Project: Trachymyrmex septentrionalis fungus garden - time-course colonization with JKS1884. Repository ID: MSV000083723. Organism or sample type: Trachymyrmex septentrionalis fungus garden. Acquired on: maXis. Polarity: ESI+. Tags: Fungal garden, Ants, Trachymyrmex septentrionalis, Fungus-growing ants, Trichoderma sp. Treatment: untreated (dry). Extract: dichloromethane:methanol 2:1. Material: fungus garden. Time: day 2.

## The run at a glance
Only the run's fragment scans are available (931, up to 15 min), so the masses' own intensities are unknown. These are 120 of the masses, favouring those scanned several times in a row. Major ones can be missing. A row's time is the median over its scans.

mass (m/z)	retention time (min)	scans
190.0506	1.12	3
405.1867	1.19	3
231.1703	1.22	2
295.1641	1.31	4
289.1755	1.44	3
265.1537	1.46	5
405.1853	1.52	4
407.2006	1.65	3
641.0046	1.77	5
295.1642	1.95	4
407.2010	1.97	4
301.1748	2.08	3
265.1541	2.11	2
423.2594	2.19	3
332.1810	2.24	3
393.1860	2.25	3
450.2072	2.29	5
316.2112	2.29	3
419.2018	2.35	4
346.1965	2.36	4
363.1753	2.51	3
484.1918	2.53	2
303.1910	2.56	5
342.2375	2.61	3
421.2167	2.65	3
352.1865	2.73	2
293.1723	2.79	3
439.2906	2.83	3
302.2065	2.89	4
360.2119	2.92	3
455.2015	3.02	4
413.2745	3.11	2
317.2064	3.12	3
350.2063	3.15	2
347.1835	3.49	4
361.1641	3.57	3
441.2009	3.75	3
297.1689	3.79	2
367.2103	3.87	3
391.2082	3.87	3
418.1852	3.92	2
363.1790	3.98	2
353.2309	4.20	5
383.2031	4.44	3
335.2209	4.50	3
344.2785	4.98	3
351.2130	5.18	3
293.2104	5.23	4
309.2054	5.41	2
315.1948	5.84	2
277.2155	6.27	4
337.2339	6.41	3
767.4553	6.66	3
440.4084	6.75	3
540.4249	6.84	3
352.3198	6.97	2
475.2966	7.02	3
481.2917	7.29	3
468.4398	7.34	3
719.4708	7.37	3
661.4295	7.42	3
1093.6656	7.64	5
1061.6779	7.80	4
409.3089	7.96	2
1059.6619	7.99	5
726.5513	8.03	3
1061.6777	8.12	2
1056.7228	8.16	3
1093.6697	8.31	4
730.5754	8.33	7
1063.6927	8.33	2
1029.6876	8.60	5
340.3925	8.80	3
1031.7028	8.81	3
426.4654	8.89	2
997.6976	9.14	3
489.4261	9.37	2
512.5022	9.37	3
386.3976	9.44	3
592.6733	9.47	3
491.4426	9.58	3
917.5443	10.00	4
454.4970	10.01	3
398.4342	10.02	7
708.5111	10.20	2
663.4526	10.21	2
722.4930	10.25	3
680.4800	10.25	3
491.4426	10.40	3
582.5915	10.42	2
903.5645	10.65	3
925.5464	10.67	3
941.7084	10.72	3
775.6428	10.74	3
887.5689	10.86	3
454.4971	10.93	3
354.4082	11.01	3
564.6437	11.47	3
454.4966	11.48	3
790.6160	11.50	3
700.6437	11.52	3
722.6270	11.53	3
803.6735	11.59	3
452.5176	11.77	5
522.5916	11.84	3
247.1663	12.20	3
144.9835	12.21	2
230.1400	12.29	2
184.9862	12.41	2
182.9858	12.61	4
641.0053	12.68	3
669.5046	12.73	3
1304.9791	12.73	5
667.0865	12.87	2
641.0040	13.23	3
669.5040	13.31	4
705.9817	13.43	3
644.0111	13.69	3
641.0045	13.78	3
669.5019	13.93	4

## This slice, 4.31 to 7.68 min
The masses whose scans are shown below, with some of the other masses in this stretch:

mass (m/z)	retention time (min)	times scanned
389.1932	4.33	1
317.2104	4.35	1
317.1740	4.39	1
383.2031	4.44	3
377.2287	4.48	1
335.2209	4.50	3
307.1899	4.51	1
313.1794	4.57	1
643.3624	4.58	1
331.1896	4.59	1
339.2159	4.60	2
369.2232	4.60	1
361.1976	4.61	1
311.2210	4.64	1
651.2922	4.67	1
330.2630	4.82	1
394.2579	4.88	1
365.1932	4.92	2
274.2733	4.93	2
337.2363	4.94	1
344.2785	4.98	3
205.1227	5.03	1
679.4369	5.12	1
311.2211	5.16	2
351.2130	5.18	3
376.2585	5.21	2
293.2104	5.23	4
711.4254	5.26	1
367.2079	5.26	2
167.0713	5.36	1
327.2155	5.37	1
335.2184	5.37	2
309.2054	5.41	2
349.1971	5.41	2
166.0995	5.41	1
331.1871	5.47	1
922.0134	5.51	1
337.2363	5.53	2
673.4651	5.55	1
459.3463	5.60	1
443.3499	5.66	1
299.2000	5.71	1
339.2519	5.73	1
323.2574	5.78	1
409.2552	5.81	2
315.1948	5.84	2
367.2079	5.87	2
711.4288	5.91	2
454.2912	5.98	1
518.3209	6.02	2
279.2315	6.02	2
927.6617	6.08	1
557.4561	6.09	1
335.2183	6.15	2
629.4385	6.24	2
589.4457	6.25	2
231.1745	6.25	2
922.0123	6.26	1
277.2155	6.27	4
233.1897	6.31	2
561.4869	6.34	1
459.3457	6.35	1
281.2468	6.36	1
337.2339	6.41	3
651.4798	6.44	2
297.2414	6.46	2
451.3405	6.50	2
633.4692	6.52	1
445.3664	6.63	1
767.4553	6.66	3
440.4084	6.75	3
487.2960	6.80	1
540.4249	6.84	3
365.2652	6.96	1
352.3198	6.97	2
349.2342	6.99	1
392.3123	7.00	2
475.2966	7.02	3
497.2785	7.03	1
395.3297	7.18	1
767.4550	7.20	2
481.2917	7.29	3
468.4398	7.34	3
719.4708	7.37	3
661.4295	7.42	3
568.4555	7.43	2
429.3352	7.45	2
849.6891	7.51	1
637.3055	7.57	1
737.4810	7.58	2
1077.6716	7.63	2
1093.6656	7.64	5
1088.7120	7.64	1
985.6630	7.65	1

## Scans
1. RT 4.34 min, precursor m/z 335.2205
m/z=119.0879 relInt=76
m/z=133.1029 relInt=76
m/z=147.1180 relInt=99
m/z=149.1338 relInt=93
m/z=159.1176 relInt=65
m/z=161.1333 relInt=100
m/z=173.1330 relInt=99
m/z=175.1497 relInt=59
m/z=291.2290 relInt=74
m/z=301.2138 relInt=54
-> Ion C20H31O4+, likely [M+H]+ of C20H30O4; structure open. Estimated probability 0.85.
Possible structures for C20H30O4 [M+H]+ (probability):
20% C=CC1(C)CC(O)C2(CCC3C(C)(C(=O)O)CCCC3(C)C2=O)C1
11% Agathic acid, C=C1CCC2C(C)(C(=O)O)CCCC2(C)C1CCC(C)=CC(=O)O
69% not listed
Peak assignments:
133.1029 C10H13+
147.1180 C11H15+
149.1338 C11H17+
159.1176 C12H15+
161.1333 C12H17+
173.1330 C13H17+
175.1497 C13H19+

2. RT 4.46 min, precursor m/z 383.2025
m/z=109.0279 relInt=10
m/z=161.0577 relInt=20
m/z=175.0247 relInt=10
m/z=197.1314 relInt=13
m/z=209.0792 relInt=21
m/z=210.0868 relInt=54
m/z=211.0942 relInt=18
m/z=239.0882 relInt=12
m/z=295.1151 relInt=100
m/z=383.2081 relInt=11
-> Unknown.

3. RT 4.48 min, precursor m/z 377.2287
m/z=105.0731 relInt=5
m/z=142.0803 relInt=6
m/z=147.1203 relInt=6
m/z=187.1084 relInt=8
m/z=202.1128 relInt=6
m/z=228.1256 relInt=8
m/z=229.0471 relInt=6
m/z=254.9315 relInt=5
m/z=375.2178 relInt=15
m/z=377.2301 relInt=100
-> Best ion formula, uncertain: C20H34NaO5+.

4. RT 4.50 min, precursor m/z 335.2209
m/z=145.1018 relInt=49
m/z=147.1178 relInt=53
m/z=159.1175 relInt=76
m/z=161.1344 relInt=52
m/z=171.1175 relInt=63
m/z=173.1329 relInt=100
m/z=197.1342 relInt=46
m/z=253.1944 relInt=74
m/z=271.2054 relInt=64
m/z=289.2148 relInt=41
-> Ion C20H31O4+, likely [M+H]+ of C20H30O4; structure open. Estimated probability 0.87.
Peak assignments:
145.1018 C11H13+
147.1178 C11H15+
159.1175 C12H15+
161.1344 C12H17+
171.1175 C13H15+
173.1329 C13H17+
271.2054 C19H27O+

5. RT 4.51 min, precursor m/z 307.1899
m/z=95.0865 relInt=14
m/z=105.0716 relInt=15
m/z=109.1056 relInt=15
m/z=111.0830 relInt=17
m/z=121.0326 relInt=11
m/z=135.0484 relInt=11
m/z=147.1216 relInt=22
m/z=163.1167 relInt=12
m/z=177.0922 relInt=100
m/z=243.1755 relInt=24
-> Ion C18H27O4+, likely [M+H]+ of C18H26O4; structure open. Estimated probability 0.71.
Peak assignments:
95.0865 C7H11+
177.0922 C11H13O2+
243.1755 C17H23O+

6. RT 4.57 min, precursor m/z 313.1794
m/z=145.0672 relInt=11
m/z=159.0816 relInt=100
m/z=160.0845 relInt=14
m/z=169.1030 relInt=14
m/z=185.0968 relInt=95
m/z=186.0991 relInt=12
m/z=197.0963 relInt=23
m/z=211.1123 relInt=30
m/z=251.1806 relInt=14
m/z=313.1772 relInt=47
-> Ion C20H25O3+, likely [M+H]+ of C20H24O3; structure open. Estimated probability 0.78. Likely class: Prenol lipids.
Possible structures (probability):
9% C=C(C)c1ccc2c(c1)C(=O)CC1C(C)(C(=O)O)CCCC21C as [M+H]+ (in silico)
8% 15-Hydroxy-7-oxodehydroabietic acid, CC(C)(O)c1ccc2c(c1)C(=O)CC1C(C)(C(=O)O)CCCC21C as [M+H-H2O]+
83% not listed
Peak assignments:
159.0816 C11H11O+
169.1030 C13H13+
185.0968 C13H13O+
197.0963 C14H13O+
211.1123 C15H15O+
251.1806 C19H23+

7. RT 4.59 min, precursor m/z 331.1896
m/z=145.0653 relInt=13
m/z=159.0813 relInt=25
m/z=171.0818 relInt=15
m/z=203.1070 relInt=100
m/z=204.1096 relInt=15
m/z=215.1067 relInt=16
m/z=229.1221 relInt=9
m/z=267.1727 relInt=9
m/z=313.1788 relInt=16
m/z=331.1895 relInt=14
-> [M+H]+ of C20H26O4; probably 15-Hydroxy-7-oxodehydroabietic acid, CC(C)(O)c1ccc2c(c1)C(=O)CC1C(C)(C(=O)O)CCCC21C or a near isomer. Estimated probability 0.72.
Possible structures for C20H26O4 [M+H]+ (probability):
32% 15-Hydroxy-7-oxodehydroabietic acid, CC(C)(O)c1ccc2c(c1)C(=O)CC1C(C)(C(=O)O)CCCC21C
68% not listed
Peak assignments:
145.0653 C10H9O+
159.0813 C11H11O+
171.0818 C12H11O+
203.1070 C13H15O2+
215.1067 C14H15O2+
229.1221 C15H17O2+
331.1895 precursor

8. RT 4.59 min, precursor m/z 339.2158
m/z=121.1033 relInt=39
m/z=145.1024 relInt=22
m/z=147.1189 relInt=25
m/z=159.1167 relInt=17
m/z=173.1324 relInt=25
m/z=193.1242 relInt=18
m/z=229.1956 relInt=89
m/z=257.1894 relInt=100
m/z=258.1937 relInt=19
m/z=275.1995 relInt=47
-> Composition C19H31O5+; not identified further. This scan alone may not settle the call.

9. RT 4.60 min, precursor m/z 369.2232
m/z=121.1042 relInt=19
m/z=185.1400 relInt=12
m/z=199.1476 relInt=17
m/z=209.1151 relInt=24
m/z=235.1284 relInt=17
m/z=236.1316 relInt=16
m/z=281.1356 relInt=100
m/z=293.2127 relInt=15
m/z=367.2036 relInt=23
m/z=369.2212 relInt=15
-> Unassigned.

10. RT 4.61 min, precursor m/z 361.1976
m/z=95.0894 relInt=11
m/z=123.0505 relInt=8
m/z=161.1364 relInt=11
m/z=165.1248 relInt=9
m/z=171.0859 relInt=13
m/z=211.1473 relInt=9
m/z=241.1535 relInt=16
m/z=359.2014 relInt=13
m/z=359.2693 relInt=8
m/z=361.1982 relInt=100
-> Best ion formula, uncertain: C19H30NaO5+.

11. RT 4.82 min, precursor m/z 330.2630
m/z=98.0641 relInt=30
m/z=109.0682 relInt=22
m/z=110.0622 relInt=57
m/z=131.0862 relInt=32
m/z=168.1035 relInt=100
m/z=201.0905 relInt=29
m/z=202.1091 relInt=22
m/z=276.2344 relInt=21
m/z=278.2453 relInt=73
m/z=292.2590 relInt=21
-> Composition C18H36NO4+; not identified further. Some main peaks are unassigned, so the spectrum may be mixed.

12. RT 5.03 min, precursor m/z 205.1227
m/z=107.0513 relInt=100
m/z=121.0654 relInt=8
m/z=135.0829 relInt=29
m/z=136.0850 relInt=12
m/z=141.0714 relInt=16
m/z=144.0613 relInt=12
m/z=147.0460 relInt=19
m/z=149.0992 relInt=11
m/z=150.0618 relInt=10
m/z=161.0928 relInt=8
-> Best ion formula, uncertain: C13H17O2+. This scan alone may not settle the call. Some main peaks are unassigned, so the spectrum may be mixed.

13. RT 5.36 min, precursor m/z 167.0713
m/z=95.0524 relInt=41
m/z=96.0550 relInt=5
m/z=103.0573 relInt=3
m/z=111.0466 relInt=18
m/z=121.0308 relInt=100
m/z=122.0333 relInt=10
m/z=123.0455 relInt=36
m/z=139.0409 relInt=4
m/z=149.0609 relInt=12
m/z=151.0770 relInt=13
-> Mass differences fit H2O to 149.0609, C2H6O to 121.0308. By mass alone: 151.0770 C9H11O2+, 123.0455 C7H7O2+.

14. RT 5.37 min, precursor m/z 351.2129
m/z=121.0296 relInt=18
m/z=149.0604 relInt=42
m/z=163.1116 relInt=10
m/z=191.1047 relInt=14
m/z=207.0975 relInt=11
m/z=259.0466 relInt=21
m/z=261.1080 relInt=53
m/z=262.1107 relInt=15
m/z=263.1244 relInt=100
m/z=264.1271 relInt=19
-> Best ion formula, uncertain: C18H32NaO5+. This scan alone may not settle the call.

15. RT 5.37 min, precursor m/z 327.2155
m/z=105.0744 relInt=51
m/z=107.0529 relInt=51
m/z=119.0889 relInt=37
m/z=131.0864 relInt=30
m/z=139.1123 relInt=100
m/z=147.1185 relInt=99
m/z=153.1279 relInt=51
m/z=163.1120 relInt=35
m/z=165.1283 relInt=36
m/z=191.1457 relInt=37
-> Ion C18H31O5+, likely [M+H]+ of C18H30O5; structure open. Estimated probability 0.70.
Peak assignments:
131.0864 C10H11+
139.1123 C9H15O+
147.1185 C11H15+
153.1279 C10H17O+
163.1120 C11H15O+
165.1283 C11H17O+

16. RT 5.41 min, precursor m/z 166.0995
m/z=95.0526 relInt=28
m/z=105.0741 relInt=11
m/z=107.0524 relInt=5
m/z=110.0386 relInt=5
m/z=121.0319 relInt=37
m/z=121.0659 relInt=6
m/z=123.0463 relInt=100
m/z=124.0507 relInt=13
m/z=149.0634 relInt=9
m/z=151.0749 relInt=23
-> By mass alone: 121.0659 C8H9O+. Ranked ion formulas (unconfirmed): C5H16N3OS+, score 0.13.

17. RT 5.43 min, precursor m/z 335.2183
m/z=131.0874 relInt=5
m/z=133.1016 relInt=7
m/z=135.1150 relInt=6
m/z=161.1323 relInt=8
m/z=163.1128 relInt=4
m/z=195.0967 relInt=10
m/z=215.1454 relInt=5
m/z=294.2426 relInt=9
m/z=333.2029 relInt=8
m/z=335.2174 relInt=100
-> By mass alone: 133.1016 C10H13+.

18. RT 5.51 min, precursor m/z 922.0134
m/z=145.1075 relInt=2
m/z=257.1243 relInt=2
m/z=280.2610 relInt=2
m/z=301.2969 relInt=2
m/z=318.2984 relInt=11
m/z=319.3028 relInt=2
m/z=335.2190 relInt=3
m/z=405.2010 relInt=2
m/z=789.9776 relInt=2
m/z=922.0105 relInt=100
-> Mass differences fit C5H8O4 to 789.9776.

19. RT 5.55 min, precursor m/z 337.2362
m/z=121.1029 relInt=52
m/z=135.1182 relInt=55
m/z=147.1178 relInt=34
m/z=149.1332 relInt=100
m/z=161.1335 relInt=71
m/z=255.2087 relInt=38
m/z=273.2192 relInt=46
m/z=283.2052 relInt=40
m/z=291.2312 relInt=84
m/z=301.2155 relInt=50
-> Ion C20H33O4+, likely [M+H]+ of C20H32O4; structure open.

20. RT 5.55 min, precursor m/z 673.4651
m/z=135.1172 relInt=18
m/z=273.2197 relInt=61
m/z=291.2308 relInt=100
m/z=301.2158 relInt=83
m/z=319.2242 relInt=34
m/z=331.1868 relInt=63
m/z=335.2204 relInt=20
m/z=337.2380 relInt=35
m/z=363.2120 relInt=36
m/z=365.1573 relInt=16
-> Appears at about the same time as scan 19, and the two masses fit one molecule, C20H32O4, as [M+H]+ there and [2M+H]+ here. That would make the ion C40H65O8+.

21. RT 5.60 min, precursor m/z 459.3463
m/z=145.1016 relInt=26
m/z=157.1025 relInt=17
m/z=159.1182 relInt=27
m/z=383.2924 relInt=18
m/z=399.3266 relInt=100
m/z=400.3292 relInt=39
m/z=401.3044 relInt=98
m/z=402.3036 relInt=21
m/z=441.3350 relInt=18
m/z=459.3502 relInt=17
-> Best ion formula, uncertain: C29H47O4+. This scan alone may not settle the call. Estimated probability 0.89.
Possible structures for C29H46O4 [M+H]+ (probability):
11% CC(=O)OC1CCC2(C)C3CCC4(C)C(C(C)CCCC(C)C)CCC4C3C3C(=O)OC32C1
3% CC(=O)OC1CCC2(C)C3CCC4(C)C(C(C)CCCC(C)C)CCC4C3C(=O)C3OC32C1
86% not listed
Peak assignments:
145.1016 C11H13+
157.1025 C12H13+
159.1182 C12H15+
399.3266 C27H43O2+
401.3044 C26H41O3+
459.3502 precursor

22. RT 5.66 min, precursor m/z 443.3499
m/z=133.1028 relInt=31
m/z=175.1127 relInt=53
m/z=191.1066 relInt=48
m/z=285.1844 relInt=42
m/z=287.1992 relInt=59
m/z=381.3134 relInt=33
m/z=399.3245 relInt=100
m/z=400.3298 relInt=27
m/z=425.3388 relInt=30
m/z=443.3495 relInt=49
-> Composition C29H47O3+; not identified further. Estimated probability 1.00. Likely class: Steroids and steroid derivatives.
Peak assignments:
133.1028 C10H13+
175.1127 C12H15O+
191.1066 C12H15O2+
285.1844 C19H25O2+
443.3495 precursor

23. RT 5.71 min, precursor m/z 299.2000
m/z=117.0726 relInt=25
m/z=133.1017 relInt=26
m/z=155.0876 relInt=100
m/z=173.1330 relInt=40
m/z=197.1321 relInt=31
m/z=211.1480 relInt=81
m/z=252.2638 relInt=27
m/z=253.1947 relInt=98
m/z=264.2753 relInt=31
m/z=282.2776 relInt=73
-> Composition C20H27O2+; not identified further.

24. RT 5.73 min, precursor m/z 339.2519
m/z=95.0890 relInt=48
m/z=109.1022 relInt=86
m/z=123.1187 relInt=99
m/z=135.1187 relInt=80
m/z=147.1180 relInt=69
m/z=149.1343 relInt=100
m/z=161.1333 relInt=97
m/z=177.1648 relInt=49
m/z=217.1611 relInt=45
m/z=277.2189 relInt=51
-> Composition C20H35O4+; not identified further. This scan alone may not settle the call.

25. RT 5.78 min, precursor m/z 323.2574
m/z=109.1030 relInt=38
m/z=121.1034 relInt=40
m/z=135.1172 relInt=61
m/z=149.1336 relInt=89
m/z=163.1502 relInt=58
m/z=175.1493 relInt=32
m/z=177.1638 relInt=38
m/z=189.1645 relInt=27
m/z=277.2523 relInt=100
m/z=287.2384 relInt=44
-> Likely Imbricatolic Acid, C=C1CCC2C(C)(C(=O)O)CCCC2(C)C1CCC(C)CCO (C20H34O3, [M+H]+). Estimated probability 0.78. Likely class: Prenol lipids.
Possible structures for C20H34O3 [M+H]+ (probability):
78% Imbricatolic Acid, C=C1CCC2C(C)(C(=O)O)CCCC2(C)C1CCC(C)CCO
4% CC1=CCC2C(C)(C)CCCC2(C(=O)O)C1CCC(C)CCO
18% not listed
Peak assignments:
135.1172 C10H15+
149.1336 C11H17+
175.1493 C13H19+
177.1638 C13H21+
189.1645 C14H21+
277.2523 C19H33O+
287.2384 C20H31O+

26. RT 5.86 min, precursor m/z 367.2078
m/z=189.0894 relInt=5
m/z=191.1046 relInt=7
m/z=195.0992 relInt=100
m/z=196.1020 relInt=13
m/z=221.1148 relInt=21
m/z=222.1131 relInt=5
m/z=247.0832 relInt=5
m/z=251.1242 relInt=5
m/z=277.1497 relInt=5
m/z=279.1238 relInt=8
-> Best ion formula, uncertain: C18H32NaO6+. Estimated probability 0.80.
Peak assignments:
189.0894 C10H14NaO2+
191.1046 C10H16NaO2+
195.0992 C9H16NaO3+
221.1148 C11H18NaO3+

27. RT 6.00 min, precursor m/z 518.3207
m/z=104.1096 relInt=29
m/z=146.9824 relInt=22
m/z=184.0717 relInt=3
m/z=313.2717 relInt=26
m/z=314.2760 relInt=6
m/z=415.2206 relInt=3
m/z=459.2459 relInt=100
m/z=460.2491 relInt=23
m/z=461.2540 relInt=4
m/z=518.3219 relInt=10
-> Composition C24H50NNaO7P+; not identified further. This scan alone may not settle the call.

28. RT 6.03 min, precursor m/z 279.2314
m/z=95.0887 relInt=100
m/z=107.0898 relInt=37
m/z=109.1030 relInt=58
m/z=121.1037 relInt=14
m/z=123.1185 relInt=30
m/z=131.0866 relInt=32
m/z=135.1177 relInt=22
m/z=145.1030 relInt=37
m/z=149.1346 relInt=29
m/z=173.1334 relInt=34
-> Composition C18H31O2+; not identified further. This scan alone may not settle the call. Some main peaks are unassigned, so the spectrum may be mixed.

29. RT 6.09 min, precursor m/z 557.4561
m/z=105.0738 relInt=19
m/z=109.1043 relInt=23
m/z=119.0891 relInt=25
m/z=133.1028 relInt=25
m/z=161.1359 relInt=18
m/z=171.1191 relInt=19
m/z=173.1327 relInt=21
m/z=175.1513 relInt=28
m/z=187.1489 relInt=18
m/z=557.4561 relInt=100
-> Best ion formula, uncertain: C36H61O4+.

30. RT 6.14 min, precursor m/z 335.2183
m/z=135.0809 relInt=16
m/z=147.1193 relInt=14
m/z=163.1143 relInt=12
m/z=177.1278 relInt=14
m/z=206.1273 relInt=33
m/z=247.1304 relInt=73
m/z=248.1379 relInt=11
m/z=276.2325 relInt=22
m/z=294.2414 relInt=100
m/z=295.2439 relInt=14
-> Composition C18H32NaO4+; not identified further. Some main peaks are unassigned, so the spectrum may be mixed.

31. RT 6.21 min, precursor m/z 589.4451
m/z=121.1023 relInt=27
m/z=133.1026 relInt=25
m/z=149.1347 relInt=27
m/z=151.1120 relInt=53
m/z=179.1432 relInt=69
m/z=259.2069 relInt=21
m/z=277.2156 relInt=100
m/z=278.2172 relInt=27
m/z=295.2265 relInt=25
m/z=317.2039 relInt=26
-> Composition C36H61O6+; not identified further. Estimated probability 0.99.
Peak assignments:
121.1023 C9H13+
133.1026 C10H13+
151.1120 C10H15O+
179.1432 C12H19O+
259.2069 C18H27O+
295.2265 C18H31O3+

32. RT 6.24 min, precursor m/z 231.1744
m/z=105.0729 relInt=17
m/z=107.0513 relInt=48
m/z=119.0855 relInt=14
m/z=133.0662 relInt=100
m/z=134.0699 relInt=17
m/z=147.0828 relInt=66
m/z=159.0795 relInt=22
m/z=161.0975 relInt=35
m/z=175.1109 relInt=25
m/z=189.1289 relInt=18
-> Best ion formula, uncertain: C16H23O+.

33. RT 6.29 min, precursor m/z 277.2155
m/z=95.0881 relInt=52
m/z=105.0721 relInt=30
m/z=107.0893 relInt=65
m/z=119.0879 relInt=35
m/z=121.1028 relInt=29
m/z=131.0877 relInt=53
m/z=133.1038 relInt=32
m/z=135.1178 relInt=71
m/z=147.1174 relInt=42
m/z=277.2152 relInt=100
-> By mass alone: 147.1174 C11H15+, 135.1178 C10H15+.

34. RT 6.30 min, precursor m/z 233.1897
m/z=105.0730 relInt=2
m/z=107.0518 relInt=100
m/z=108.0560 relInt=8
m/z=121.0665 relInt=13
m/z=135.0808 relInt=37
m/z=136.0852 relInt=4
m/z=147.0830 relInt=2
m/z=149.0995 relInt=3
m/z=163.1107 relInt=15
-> Best ion formula, uncertain: C16H25O+. This scan alone may not settle the call. Some main peaks are unassigned, so the spectrum may be mixed.

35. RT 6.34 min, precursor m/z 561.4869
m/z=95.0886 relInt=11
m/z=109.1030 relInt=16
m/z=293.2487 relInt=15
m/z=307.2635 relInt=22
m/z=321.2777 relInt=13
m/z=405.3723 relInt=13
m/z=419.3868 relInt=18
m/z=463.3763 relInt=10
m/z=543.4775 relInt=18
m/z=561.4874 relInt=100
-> Composition C36H65O4+; not identified further. This scan alone may not settle the call.

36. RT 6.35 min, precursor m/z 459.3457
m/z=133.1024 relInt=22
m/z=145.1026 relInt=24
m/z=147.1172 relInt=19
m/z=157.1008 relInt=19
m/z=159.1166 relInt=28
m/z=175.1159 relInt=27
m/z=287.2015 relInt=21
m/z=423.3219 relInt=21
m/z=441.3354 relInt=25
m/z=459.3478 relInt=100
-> Composition C29H47O4+; not identified further.

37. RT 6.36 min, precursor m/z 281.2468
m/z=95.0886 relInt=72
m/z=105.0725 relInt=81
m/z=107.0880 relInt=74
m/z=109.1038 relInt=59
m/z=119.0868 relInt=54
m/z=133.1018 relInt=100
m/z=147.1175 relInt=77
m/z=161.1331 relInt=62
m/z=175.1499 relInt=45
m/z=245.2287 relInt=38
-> Composition C18H33O2+; not identified further. This scan alone may not settle the call. Some main peaks are unassigned, so the spectrum may be mixed.

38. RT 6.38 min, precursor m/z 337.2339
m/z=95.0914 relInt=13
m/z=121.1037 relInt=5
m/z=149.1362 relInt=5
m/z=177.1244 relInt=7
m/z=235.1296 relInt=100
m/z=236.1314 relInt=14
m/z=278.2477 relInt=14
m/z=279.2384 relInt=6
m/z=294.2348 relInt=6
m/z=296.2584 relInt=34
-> Best ion formula, uncertain: C18H34NaO4+. This scan alone may not settle the call.

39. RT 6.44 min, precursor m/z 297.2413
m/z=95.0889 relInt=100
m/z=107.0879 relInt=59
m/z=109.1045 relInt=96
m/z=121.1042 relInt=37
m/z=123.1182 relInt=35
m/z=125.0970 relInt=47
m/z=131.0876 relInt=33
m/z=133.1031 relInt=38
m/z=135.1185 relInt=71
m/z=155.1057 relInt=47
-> Composition C18H33O3+; not identified further. Some main peaks are unassigned, so the spectrum may be mixed.

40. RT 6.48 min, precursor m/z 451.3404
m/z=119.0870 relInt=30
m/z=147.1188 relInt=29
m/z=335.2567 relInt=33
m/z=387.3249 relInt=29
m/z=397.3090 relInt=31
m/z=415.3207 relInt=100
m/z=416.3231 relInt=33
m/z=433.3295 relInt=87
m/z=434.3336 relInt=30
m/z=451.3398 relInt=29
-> Composition C27H47O5+; not identified further.

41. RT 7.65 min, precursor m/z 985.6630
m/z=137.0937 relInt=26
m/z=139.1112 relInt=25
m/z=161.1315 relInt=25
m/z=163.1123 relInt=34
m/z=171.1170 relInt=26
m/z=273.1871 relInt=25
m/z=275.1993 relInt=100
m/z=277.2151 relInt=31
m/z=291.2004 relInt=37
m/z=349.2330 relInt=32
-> Unassigned.

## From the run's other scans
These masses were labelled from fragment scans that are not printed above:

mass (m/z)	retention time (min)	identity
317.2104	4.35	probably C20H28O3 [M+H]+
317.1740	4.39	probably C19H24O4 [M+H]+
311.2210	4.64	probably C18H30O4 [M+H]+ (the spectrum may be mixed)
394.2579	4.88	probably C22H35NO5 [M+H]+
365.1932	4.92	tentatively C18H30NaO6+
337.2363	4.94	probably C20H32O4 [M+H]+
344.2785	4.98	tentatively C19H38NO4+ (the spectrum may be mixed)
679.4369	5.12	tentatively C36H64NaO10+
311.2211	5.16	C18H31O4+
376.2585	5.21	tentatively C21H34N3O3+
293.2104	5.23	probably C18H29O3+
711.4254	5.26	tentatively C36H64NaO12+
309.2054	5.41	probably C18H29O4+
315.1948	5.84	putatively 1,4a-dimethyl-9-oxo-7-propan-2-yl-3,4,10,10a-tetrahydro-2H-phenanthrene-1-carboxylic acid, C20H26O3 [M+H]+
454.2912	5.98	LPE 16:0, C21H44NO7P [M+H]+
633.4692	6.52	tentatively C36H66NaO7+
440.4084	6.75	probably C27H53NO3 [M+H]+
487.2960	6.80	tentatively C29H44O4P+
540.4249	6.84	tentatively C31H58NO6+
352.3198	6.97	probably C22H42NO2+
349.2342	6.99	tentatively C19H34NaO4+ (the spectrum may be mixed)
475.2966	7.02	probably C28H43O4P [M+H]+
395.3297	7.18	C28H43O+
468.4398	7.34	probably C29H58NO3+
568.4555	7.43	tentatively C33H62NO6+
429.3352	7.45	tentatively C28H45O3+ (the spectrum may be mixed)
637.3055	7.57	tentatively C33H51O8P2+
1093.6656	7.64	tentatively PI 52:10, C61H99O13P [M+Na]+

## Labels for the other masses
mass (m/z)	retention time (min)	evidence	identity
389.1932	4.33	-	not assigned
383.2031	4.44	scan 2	not assigned
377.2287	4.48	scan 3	tentatively C20H34NaO5+
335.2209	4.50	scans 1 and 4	probably C20H30O4 [M+H]+
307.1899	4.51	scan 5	probably C18H26O4 [M+H]+
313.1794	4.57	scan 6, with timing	probably [M+H-H2O]+ of the molecule that gives 331.1896 (likely 15-Hydroxy-7-oxodehydroabietic acid or an isomer)
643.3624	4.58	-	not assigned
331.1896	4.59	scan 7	likely 15-Hydroxy-7-oxodehydroabietic acid or an isomer, C20H26O4 [M+H]+
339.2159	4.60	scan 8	probably C19H31O5+
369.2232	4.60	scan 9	not assigned
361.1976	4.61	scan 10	tentatively C19H30NaO5+
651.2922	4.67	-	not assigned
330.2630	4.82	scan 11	probably C18H36NO4+ (the spectrum may be mixed)
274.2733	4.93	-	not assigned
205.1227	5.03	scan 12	tentatively C13H17O2+ (the spectrum may be mixed)
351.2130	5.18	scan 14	tentatively C18H32NaO5+
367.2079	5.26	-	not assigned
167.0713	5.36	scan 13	not assigned
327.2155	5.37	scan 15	probably C18H30O5 [M+H]+
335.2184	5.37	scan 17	not assigned
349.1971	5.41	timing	probably [M+Na]+ of the molecule that gives 327.2155 (C18H30O5)
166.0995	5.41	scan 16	not assigned
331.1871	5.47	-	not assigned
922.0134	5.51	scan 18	not assigned
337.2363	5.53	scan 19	probably C20H32O4 [M+H]+
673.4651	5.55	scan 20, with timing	probably [2M+H]+ of the molecule that gives 337.2363 (C20H32O4)
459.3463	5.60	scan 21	tentatively C29H47O4+
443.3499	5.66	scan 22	C29H47O3+
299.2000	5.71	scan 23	probably C20H27O2+
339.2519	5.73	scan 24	probably C20H35O4+
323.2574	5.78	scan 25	likely Imbricatolic Acid, C20H34O3 [M+H]+
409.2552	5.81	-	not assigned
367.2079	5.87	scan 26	tentatively C18H32NaO6+
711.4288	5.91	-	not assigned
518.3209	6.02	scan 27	probably C24H50NNaO7P+
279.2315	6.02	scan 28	probably C18H31O2+ (the spectrum may be mixed)
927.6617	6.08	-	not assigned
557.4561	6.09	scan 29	tentatively C36H61O4+
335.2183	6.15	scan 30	probably C18H32NaO4+ (the spectrum may be mixed)
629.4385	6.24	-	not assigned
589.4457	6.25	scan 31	C36H61O6+
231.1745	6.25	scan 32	tentatively C16H23O+
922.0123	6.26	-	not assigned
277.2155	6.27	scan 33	not assigned
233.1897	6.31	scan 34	tentatively C16H25O+ (the spectrum may be mixed)
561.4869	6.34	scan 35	probably C36H65O4+
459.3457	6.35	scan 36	probably C29H47O4+
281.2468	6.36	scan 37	probably C18H33O2+ (the spectrum may be mixed)
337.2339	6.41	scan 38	tentatively C18H34NaO4+
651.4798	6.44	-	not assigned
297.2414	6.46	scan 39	probably C18H33O3+ (the spectrum may be mixed)
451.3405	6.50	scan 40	probably C27H47O5+
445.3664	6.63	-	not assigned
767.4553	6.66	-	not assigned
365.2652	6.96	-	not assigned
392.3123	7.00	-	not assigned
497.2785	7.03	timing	probably [M+Na]+ of the molecule that gives 475.2966 (C28H43O4P)
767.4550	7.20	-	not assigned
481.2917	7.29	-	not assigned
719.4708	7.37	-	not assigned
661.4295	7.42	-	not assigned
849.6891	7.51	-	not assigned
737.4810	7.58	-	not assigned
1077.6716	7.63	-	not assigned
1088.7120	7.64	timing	probably [M+NH4]+ of the molecule that gives 1093.6656 (tentatively PI 52:10)
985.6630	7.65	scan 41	not assigned

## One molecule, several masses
- At 4.59 min, 2 masses probably come from one molecule, likely 15-Hydroxy-7-oxodehydroabietic acid or an isomer (C20H26O4): 331.1896 [M+H]+ and 313.1794 [M+H-H2O]+.
- At 5.37 min, 2 masses probably come from one molecule, C18H30O5: 327.2155 [M+H]+ and 349.1971 [M+Na]+.
- At 5.53 min, 2 masses probably come from one molecule, C20H32O4: 337.2363 [M+H]+ and 673.4651 [2M+H]+.
- At 7.02 min, 2 masses probably come from one molecule, C28H43O4P: 475.2966 [M+H]+ and 497.2785 [M+Na]+.
- At 7.64 min, 2 masses probably come from one molecule, tentatively PI 52:10 (C61H99O13P): 1093.6656 [M+Na]+ and 1088.7120 [M+NH4]+.